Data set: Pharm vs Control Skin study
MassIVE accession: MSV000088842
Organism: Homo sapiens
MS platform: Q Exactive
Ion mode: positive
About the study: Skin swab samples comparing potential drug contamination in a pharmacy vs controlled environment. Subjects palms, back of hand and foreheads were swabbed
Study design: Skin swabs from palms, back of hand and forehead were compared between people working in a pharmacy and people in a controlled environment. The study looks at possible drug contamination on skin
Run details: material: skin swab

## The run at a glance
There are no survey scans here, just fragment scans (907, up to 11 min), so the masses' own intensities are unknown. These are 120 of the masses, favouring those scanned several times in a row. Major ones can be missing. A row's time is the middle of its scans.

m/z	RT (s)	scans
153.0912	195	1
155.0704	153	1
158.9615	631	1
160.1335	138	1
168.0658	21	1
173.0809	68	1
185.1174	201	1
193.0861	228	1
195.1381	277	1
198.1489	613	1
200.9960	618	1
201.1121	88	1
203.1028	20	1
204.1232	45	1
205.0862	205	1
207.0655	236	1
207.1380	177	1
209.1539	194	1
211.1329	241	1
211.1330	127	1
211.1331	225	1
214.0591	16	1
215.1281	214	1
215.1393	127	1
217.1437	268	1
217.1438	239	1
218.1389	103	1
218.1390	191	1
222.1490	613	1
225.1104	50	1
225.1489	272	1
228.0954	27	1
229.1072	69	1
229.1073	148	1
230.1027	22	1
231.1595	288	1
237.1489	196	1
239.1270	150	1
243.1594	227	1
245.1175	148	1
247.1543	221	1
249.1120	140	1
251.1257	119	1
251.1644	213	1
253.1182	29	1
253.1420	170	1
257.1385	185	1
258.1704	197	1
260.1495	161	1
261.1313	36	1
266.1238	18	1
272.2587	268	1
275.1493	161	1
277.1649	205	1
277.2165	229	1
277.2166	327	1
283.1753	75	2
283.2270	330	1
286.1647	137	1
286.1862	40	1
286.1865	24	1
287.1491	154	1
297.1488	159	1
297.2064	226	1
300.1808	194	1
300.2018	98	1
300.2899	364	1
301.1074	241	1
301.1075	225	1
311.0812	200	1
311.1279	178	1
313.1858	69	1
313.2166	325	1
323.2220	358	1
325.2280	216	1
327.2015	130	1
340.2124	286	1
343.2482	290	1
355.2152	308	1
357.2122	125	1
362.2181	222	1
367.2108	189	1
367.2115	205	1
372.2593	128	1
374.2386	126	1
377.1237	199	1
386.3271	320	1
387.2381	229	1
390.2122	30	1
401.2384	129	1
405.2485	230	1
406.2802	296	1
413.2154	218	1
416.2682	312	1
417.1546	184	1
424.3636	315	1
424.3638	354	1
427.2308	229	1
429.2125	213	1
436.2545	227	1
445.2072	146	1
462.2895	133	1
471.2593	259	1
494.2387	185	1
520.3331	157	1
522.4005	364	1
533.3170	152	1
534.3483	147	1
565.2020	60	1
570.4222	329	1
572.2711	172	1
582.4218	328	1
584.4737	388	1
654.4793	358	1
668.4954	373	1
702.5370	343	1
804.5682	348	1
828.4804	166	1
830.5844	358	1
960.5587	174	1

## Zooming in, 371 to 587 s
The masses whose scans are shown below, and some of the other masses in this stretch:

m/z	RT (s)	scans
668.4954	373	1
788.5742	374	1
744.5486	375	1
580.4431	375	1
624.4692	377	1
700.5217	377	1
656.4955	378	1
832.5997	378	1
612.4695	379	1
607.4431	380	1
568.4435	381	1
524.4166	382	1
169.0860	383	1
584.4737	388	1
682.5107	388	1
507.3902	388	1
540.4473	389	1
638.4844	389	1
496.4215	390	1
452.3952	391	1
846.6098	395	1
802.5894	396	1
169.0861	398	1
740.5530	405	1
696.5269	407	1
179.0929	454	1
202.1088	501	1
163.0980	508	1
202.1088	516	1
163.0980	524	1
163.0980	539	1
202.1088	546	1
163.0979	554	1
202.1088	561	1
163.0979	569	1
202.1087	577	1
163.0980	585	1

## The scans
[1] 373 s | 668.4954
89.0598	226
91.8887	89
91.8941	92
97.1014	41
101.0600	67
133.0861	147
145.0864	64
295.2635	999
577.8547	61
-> Likely formula C34H66O11 ([M+NH4]+, ion C34H70NO11+). A better scan would help confirm this.
Annotated peaks: m/z 89.0598 C4H9O2+; m/z 97.1014 C7H13+; m/z 101.0600 C5H9O2+; m/z 133.0861 C6H13O3+; m/z 145.0864 C7H13O3+; m/z 295.2635 C19H35O2+

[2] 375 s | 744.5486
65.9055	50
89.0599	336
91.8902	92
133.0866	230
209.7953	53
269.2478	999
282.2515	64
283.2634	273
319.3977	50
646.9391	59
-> Likely formula C37H74O13 ([M+NH4]+, ion C37H78NO13+).
Candidates for C37H74O13 [M+NH4]+, with the chance of each: CCCCCCCCCCCCCCC(=O)OCCOCCOCCOCCOCCOCCOCCOCCOCCOCCOCCO (in silico) (0.19); not listed (0.81)
Annotated peaks: m/z 89.0599 C4H9O2+; m/z 133.0866 C6H13O3+; m/z 269.2478 C17H33O2+; m/z 283.2634 C18H35O2+

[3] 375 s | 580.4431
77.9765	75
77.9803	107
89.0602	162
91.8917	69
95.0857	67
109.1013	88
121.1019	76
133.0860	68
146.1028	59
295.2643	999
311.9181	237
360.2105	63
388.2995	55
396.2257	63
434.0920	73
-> Likely formula C30H58O9 ([M+NH4]+, ion C30H62NO9+). A better scan would help confirm this.
Candidates for C30H58O9 [M+NH4]+, with the chance of each: CCCCCCC=CCCCCCCCC(=O)OCCOCCOCCOCCOCCOCCOCCO (in silico) (0.14); not listed (0.86)
Annotated peaks: m/z 89.0602 C4H9O2+; m/z 95.0857 C7H11+; m/z 109.1013 C8H13+; m/z 121.1019 C9H13+; m/z 133.0860 C6H13O3+; m/z 295.2643 C19H35O2+

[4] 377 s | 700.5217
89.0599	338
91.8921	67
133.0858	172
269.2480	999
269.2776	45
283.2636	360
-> Likely formula C35H70O12 ([M+NH4]+, ion C35H74NO12+). Class: Fatty Acyls.
Candidates for C35H70O12 [M+NH4]+, with the chance of each: CCCCCCCCCCCCCCC(=O)OCCOCCOCCOCCOCCOCCOCCOCCOCCOCCO (in silico) (0.16); CC(C)CCCCCCCCCCCC(=O)OCCOCCOCCOCCOCCOCCOCCOCCOCCOCCO (in silico) (0.03); not listed (0.81)
Annotated peaks: m/z 89.0599 C4H9O2+; m/z 133.0858 C6H13O3+; m/z 269.2480 C17H33O2+; m/z 283.2636 C18H35O2+

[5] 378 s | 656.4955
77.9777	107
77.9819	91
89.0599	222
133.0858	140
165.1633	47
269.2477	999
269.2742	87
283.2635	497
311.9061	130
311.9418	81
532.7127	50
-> Likely formula C33H66O11 ([M+NH4]+, ion C33H70NO11+).
Candidates for C33H66O11 [M+NH4]+, with the chance of each: CCCCCCCCCCCCCCC(=O)OCCOCCOCCOCCOCCOCCOCCOCCOCCO (in silico) (0.16); CC(C)CCCCCCCCCCCC(=O)OCCOCCOCCOCCOCCOCCOCCOCCOCCO (in silico) (0.03); not listed (0.81)
Annotated peaks: m/z 89.0599 C4H9O2+; m/z 133.0858 C6H13O3+; m/z 165.1633 C12H21+; m/z 269.2477 C17H33O2+; m/z 283.2635 C18H35O2+

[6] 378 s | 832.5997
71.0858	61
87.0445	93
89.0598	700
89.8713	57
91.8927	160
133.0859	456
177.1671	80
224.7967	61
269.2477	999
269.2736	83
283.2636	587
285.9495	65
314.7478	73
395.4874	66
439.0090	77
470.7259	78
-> Low-mass fragments fit 133.0859 C6H13O3+, 89.0598 C4H9O2+, 87.0445 C4H7O2+, 71.0858 C5H11+. No confident formula. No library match.

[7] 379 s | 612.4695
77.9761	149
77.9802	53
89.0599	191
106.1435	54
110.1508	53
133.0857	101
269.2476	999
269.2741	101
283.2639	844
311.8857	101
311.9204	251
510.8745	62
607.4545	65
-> Likely formula C31H62O10 ([M+NH4]+, ion C31H66NO10+). A better scan would help confirm this.
Candidates for C31H62O10 [M+NH4]+, with the chance of each: CCCCCCCCCCCCCCC(=O)OCCOCCOCCOCCOCCOCCOCCOCCO (in silico) (0.13); not listed (0.87)
Annotated peaks: m/z 89.0599 C4H9O2+; m/z 133.0857 C6H13O3+; m/z 269.2476 C17H33O2+; m/z 283.2639 C18H35O2+

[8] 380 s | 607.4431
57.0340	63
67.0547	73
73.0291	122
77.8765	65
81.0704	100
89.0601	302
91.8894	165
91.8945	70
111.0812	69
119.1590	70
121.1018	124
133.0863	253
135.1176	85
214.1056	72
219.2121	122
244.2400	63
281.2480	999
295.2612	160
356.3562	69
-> Ion formula probably C32H63O10+. Another ion of the same compound would help confirm this.
Annotated peaks: m/z 57.0340 C3H5O+; m/z 67.0547 C5H7+; m/z 73.0291 C3H5O2+; m/z 81.0704 C6H9+; m/z 89.0601 C4H9O2+; m/z 111.0812 C7H11O+; m/z 121.1018 C9H13+; m/z 133.0863 C6H13O3+; m/z 135.1176 C10H15+; m/z 281.2480 C18H33O2+

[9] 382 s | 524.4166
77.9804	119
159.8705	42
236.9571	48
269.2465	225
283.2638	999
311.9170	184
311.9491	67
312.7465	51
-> Candidate ion formulas, none certain: C27H58NO8+ 0.11. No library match.

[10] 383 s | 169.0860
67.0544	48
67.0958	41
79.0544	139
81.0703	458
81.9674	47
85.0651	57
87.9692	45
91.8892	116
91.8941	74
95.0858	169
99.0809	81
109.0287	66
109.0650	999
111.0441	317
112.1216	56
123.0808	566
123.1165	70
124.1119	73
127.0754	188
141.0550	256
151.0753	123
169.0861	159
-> Likely formula C9H12O3 ([M+H]+, ion C9H13O3+).
Candidates for C9H12O3 [M+H]+, with the chance of each: 3-methyl-2-(3-oxobutyl)-2H-furan-5-one, CC(=O)CCC1OC(=O)C=C1C (0.24); CC(=O)CCC1=C(C)COC1=O (in silico) (0.08); 3,5-dimethyl-5-(2-oxopropyl)furan-2-one, CC(=O)CC1(C)C=C(C)C(=O)O1 (0.05); 2-(3-oxobutyl)cyclopentane-1,3-dione, CC(=O)CCC1C(=O)CCC1=O (0.03); not listed (0.60)
Annotated peaks: m/z 67.0544 C5H7+; m/z 79.0544 C6H7+ loss of C3H6O3; m/z 81.0703 C6H9+ loss of C3H4O3; m/z 85.0651 C5H9O+ loss of C4H4O2; m/z 95.0858 C7H11+ loss of C2H2O3; m/z 99.0809 C6H11O+ loss of C3H2O2; m/z 109.0287 C6H5O2+ loss of C3H8O; m/z 109.0650 C7H9O+ loss of C2H4O2; m/z 111.0441 C6H7O2+ loss of C3H6O; m/z 123.0808 C8H11O+ loss of CH2O2; m/z 127.0754 C7H11O2+ loss of C2H2O; m/z 141.0550 C7H9O3+ loss of C2H4; m/z 151.0753 C9H11O2+ loss of H2O; m/z 169.0861 C9H13O3+ (precursor)

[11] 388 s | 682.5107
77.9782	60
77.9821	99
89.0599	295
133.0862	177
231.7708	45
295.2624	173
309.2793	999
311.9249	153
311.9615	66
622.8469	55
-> Low-mass fragments fit 133.0862 C6H13O3+, 89.0599 C4H9O2+. No confident formula. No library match.

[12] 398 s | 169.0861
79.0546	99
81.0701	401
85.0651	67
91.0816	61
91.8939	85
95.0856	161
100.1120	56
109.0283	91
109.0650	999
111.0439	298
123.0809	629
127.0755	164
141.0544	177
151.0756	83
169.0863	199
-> Likely formula C9H12O3 ([M+H]+, ion C9H13O3+).
Candidates for C9H12O3 [M+H]+, with the chance of each: 3-methyl-2-(3-oxobutyl)-2H-furan-5-one, CC(=O)CCC1OC(=O)C=C1C (0.24); CC(=O)CCC1=C(C)COC1=O (in silico) (0.08); 3,5-dimethyl-5-(2-oxopropyl)furan-2-one, CC(=O)CC1(C)C=C(C)C(=O)O1 (0.05); 2-(3-oxobutyl)cyclopentane-1,3-dione, CC(=O)CCC1C(=O)CCC1=O (0.03); not listed (0.60)
Annotated peaks: m/z 79.0546 C6H7+ loss of C3H6O3; m/z 81.0701 C6H9+ loss of C3H4O3; m/z 85.0651 C5H9O+ loss of C4H4O2; m/z 95.0856 C7H11+ loss of C2H2O3; m/z 109.0283 C6H5O2+ loss of C3H8O; m/z 109.0650 C7H9O+ loss of C2H4O2; m/z 111.0439 C6H7O2+ loss of C3H6O; m/z 123.0809 C8H11O+ loss of CH2O2; m/z 127.0755 C7H11O2+ loss of C2H2O; m/z 141.0544 C7H9O3+ loss of C2H4; m/z 151.0756 C9H11O2+ loss of H2O; m/z 169.0863 C9H13O3+ (precursor)

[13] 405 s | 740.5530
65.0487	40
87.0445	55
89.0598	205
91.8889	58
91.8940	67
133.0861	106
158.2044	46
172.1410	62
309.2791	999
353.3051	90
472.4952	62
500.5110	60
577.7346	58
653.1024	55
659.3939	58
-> Low-mass fragments fit 133.0861 C6H13O3+, 89.0598 C4H9O2+, 87.0445 C4H7O2+. Candidate ion formulas, none certain: C38H78NO12+ 0.40. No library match.

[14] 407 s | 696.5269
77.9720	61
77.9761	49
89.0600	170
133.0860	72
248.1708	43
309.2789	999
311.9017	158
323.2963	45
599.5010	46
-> Tentatively CCCCCCCCC=CCCCCCCCC(=O)OCCOCCOCCOCCOCCOCCOCCOCCOCCO or a related isomer (C36H70O11, [M+NH4]+).
Annotated peaks: m/z 89.0600 C4H9O2+; m/z 133.0860 C6H13O3+; m/z 309.2789 C20H37O2+

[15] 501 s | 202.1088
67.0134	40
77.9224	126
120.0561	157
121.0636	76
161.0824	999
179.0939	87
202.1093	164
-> Composition C10H12N5+; not identified further.
Annotated peaks: m/z 120.0561 C6H6N3+ loss of C4H6N2; m/z 161.0824 C8H9N4+ loss of C2H3N; m/z 202.1093 C10H12N5+ (precursor)

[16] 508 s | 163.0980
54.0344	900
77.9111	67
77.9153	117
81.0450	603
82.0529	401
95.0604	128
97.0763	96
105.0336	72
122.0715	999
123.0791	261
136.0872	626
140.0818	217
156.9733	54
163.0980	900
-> Composition C8H11N4+; not identified further.
Annotated peaks: m/z 54.0344 C3H4N+; m/z 81.0450 C4H5N2+ loss of C4H6N2; m/z 95.0604 C5H7N2+ loss of C3H4N2; m/z 97.0763 C5H9N2+ loss of C3H2N2; m/z 122.0715 C6H8N3+ loss of C2H3N; m/z 123.0791 C6H9N3+•; m/z 136.0872 C7H10N3+ loss of HCN; m/z 163.0980 C8H11N4+ (precursor)

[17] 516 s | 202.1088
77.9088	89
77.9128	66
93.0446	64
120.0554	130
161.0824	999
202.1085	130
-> Composition C10H12N5+; not identified further.
Annotated peaks: m/z 93.0446 C5H5N2+; m/z 120.0554 C6H6N3+ loss of C4H6N2; m/z 161.0824 C8H9N4+ loss of C2H3N; m/z 202.1085 C10H12N5+ (precursor)

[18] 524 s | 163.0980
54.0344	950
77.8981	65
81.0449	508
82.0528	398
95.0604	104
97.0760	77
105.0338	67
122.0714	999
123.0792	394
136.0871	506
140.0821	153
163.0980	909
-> Composition C8H11N4+; not identified further.
Annotated peaks: m/z 54.0344 C3H4N+; m/z 81.0449 C4H5N2+ loss of C4H6N2; m/z 95.0604 C5H7N2+ loss of C3H4N2; m/z 97.0760 C5H9N2+ loss of C3H2N2; m/z 122.0714 C6H8N3+ loss of C2H3N; m/z 123.0792 C6H9N3+•; m/z 136.0871 C7H10N3+ loss of HCN; m/z 163.0980 C8H11N4+ (precursor)

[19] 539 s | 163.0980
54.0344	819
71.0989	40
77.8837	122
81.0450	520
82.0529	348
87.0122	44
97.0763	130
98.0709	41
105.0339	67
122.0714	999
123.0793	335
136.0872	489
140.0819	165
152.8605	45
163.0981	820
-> Composition C8H11N4+; not identified further.
Annotated peaks: m/z 54.0344 C3H4N+; m/z 81.0450 C4H5N2+ loss of C4H6N2; m/z 97.0763 C5H9N2+ loss of C3H2N2; m/z 98.0709 C4H8N3+ loss of C4H3N; m/z 122.0714 C6H8N3+ loss of C2H3N; m/z 123.0793 C6H9N3+•; m/z 136.0872 C7H10N3+ loss of HCN; m/z 163.0981 C8H11N4+ (precursor)

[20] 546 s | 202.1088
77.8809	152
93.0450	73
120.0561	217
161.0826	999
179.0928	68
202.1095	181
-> Composition C10H12N5+; not identified further.
Annotated peaks: m/z 93.0450 C5H5N2+; m/z 120.0561 C6H6N3+ loss of C4H6N2; m/z 161.0826 C8H9N4+ loss of C2H3N; m/z 202.1095 C10H12N5+ (precursor)

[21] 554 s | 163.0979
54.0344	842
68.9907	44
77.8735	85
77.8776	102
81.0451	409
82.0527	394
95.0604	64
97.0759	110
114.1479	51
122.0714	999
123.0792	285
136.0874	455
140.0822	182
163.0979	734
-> Composition C8H11N4+; not identified further.
Annotated peaks: m/z 54.0344 C3H4N+; m/z 81.0451 C4H5N2+ loss of C4H6N2; m/z 95.0604 C5H7N2+ loss of C3H4N2; m/z 97.0759 C5H9N2+ loss of C3H2N2; m/z 122.0714 C6H8N3+ loss of C2H3N; m/z 123.0792 C6H9N3+•; m/z 136.0874 C7H10N3+ loss of HCN; m/z 163.0979 C8H11N4+ (precursor)

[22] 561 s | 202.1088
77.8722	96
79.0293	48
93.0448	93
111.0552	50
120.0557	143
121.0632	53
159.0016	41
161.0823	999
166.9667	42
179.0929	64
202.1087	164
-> Composition C10H12N5+; not identified further.
Annotated peaks: m/z 79.0293 C4H3N2+; m/z 93.0448 C5H5N2+; m/z 120.0557 C6H6N3+ loss of C4H6N2; m/z 161.0823 C8H9N4+ loss of C2H3N; m/z 202.1087 C10H12N5+ (precursor)

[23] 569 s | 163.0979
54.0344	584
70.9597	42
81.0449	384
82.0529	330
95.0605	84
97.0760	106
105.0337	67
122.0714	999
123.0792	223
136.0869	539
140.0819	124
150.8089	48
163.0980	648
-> Composition C8H11N4+; not identified further.
Annotated peaks: m/z 54.0344 C3H4N+; m/z 81.0449 C4H5N2+ loss of C4H6N2; m/z 95.0605 C5H7N2+ loss of C3H4N2; m/z 97.0760 C5H9N2+ loss of C3H2N2; m/z 122.0714 C6H8N3+ loss of C2H3N; m/z 123.0792 C6H9N3+•; m/z 136.0869 C7H10N3+ loss of HCN; m/z 163.0980 C8H11N4+ (precursor)

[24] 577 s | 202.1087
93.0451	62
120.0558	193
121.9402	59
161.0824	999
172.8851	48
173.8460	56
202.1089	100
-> Composition C10H12N5+; not identified further.
Annotated peaks: m/z 93.0451 C5H5N2+; m/z 120.0558 C6H6N3+ loss of C4H6N2; m/z 161.0824 C8H9N4+ loss of C2H3N; m/z 202.1089 C10H12N5+ (precursor)

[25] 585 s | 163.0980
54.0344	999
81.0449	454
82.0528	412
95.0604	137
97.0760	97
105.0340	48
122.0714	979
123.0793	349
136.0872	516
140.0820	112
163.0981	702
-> Composition C8H11N4+; not identified further.
Annotated peaks: m/z 54.0344 C3H4N+; m/z 81.0449 C4H5N2+ loss of C4H6N2; m/z 95.0604 C5H7N2+ loss of C3H4N2; m/z 97.0760 C5H9N2+ loss of C3H2N2; m/z 122.0714 C6H8N3+ loss of C2H3N; m/z 123.0793 C6H9N3+•; m/z 136.0872 C7H10N3+ loss of HCN; m/z 163.0981 C8H11N4+ (precursor)

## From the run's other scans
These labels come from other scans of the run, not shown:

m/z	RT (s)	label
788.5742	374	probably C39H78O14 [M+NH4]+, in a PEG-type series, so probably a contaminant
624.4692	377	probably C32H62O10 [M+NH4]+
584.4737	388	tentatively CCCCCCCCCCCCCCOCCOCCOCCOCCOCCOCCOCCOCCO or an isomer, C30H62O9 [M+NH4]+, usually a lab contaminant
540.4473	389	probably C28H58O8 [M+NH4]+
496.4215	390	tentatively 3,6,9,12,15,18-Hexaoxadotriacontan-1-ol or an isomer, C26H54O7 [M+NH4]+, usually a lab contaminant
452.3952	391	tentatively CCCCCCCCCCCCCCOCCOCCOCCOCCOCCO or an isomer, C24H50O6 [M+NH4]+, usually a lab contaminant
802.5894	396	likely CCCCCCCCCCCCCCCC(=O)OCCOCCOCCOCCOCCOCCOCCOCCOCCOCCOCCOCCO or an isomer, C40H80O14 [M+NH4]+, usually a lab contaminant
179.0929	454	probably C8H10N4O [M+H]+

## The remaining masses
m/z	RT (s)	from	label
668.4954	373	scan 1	probably C34H66O11 [M+NH4]+
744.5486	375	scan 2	probably C37H74O13 [M+NH4]+, in a PEG-type series, so probably a contaminant
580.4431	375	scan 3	probably C30H58O9 [M+NH4]+
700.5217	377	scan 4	probably C35H70O12 [M+NH4]+, in a PEG-type series, so probably a contaminant
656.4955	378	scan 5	probably C33H66O11 [M+NH4]+, in a PEG-type series, so probably a contaminant
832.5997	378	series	probably a PEG-type polymer or detergent, in a series with steps of C2H4O
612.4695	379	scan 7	probably C31H62O10 [M+NH4]+, in a PEG-type series, so probably a contaminant
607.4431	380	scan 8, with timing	probably [M+H]+ of the molecule that gives 624.4692 (C32H62O10)
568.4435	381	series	probably a PEG-type polymer or detergent, in a series with steps of C2H4O
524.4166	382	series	probably a PEG-type polymer or detergent, in a series with steps of C2H4O
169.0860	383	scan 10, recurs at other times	probably C9H12O3 [M+H]+ (perhaps background, or a peak's tail)
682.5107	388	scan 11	unassigned
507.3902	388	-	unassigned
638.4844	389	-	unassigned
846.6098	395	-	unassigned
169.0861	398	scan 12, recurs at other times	probably C9H12O3 [M+H]+ (perhaps background, or a peak's tail)
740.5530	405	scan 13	unassigned
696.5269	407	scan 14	tentatively CCCCCCCCC=CCCCCCCCC(=O)OCCOCCOCCOCCOCCOCCOCCOCCOCCO or an isomer, C36H70O11 [M+NH4]+, usually a lab contaminant
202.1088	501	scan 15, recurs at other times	C10H12N5+ (perhaps background, or a peak's tail)
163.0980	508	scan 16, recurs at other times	C8H11N4+ (perhaps background, or a peak's tail)
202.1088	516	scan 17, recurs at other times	C10H12N5+ (perhaps background, or a peak's tail)
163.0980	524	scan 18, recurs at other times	C8H11N4+ (perhaps background, or a peak's tail)
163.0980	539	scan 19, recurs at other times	C8H11N4+ (perhaps background, or a peak's tail)
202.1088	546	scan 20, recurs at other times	C10H12N5+ (perhaps background, or a peak's tail)
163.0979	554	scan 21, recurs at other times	C8H11N4+ (perhaps background, or a peak's tail)
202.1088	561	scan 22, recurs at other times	C10H12N5+ (perhaps background, or a peak's tail)
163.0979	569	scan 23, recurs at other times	C8H11N4+ (perhaps background, or a peak's tail)
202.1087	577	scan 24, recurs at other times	C10H12N5+ (perhaps background, or a peak's tail)
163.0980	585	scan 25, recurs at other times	C8H11N4+ (perhaps background, or a peak's tail)

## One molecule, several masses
- At 377 s, 2 masses probably come from one molecule, C32H62O10: 624.4692 [M+NH4]+ and 607.4431 [M+H]+.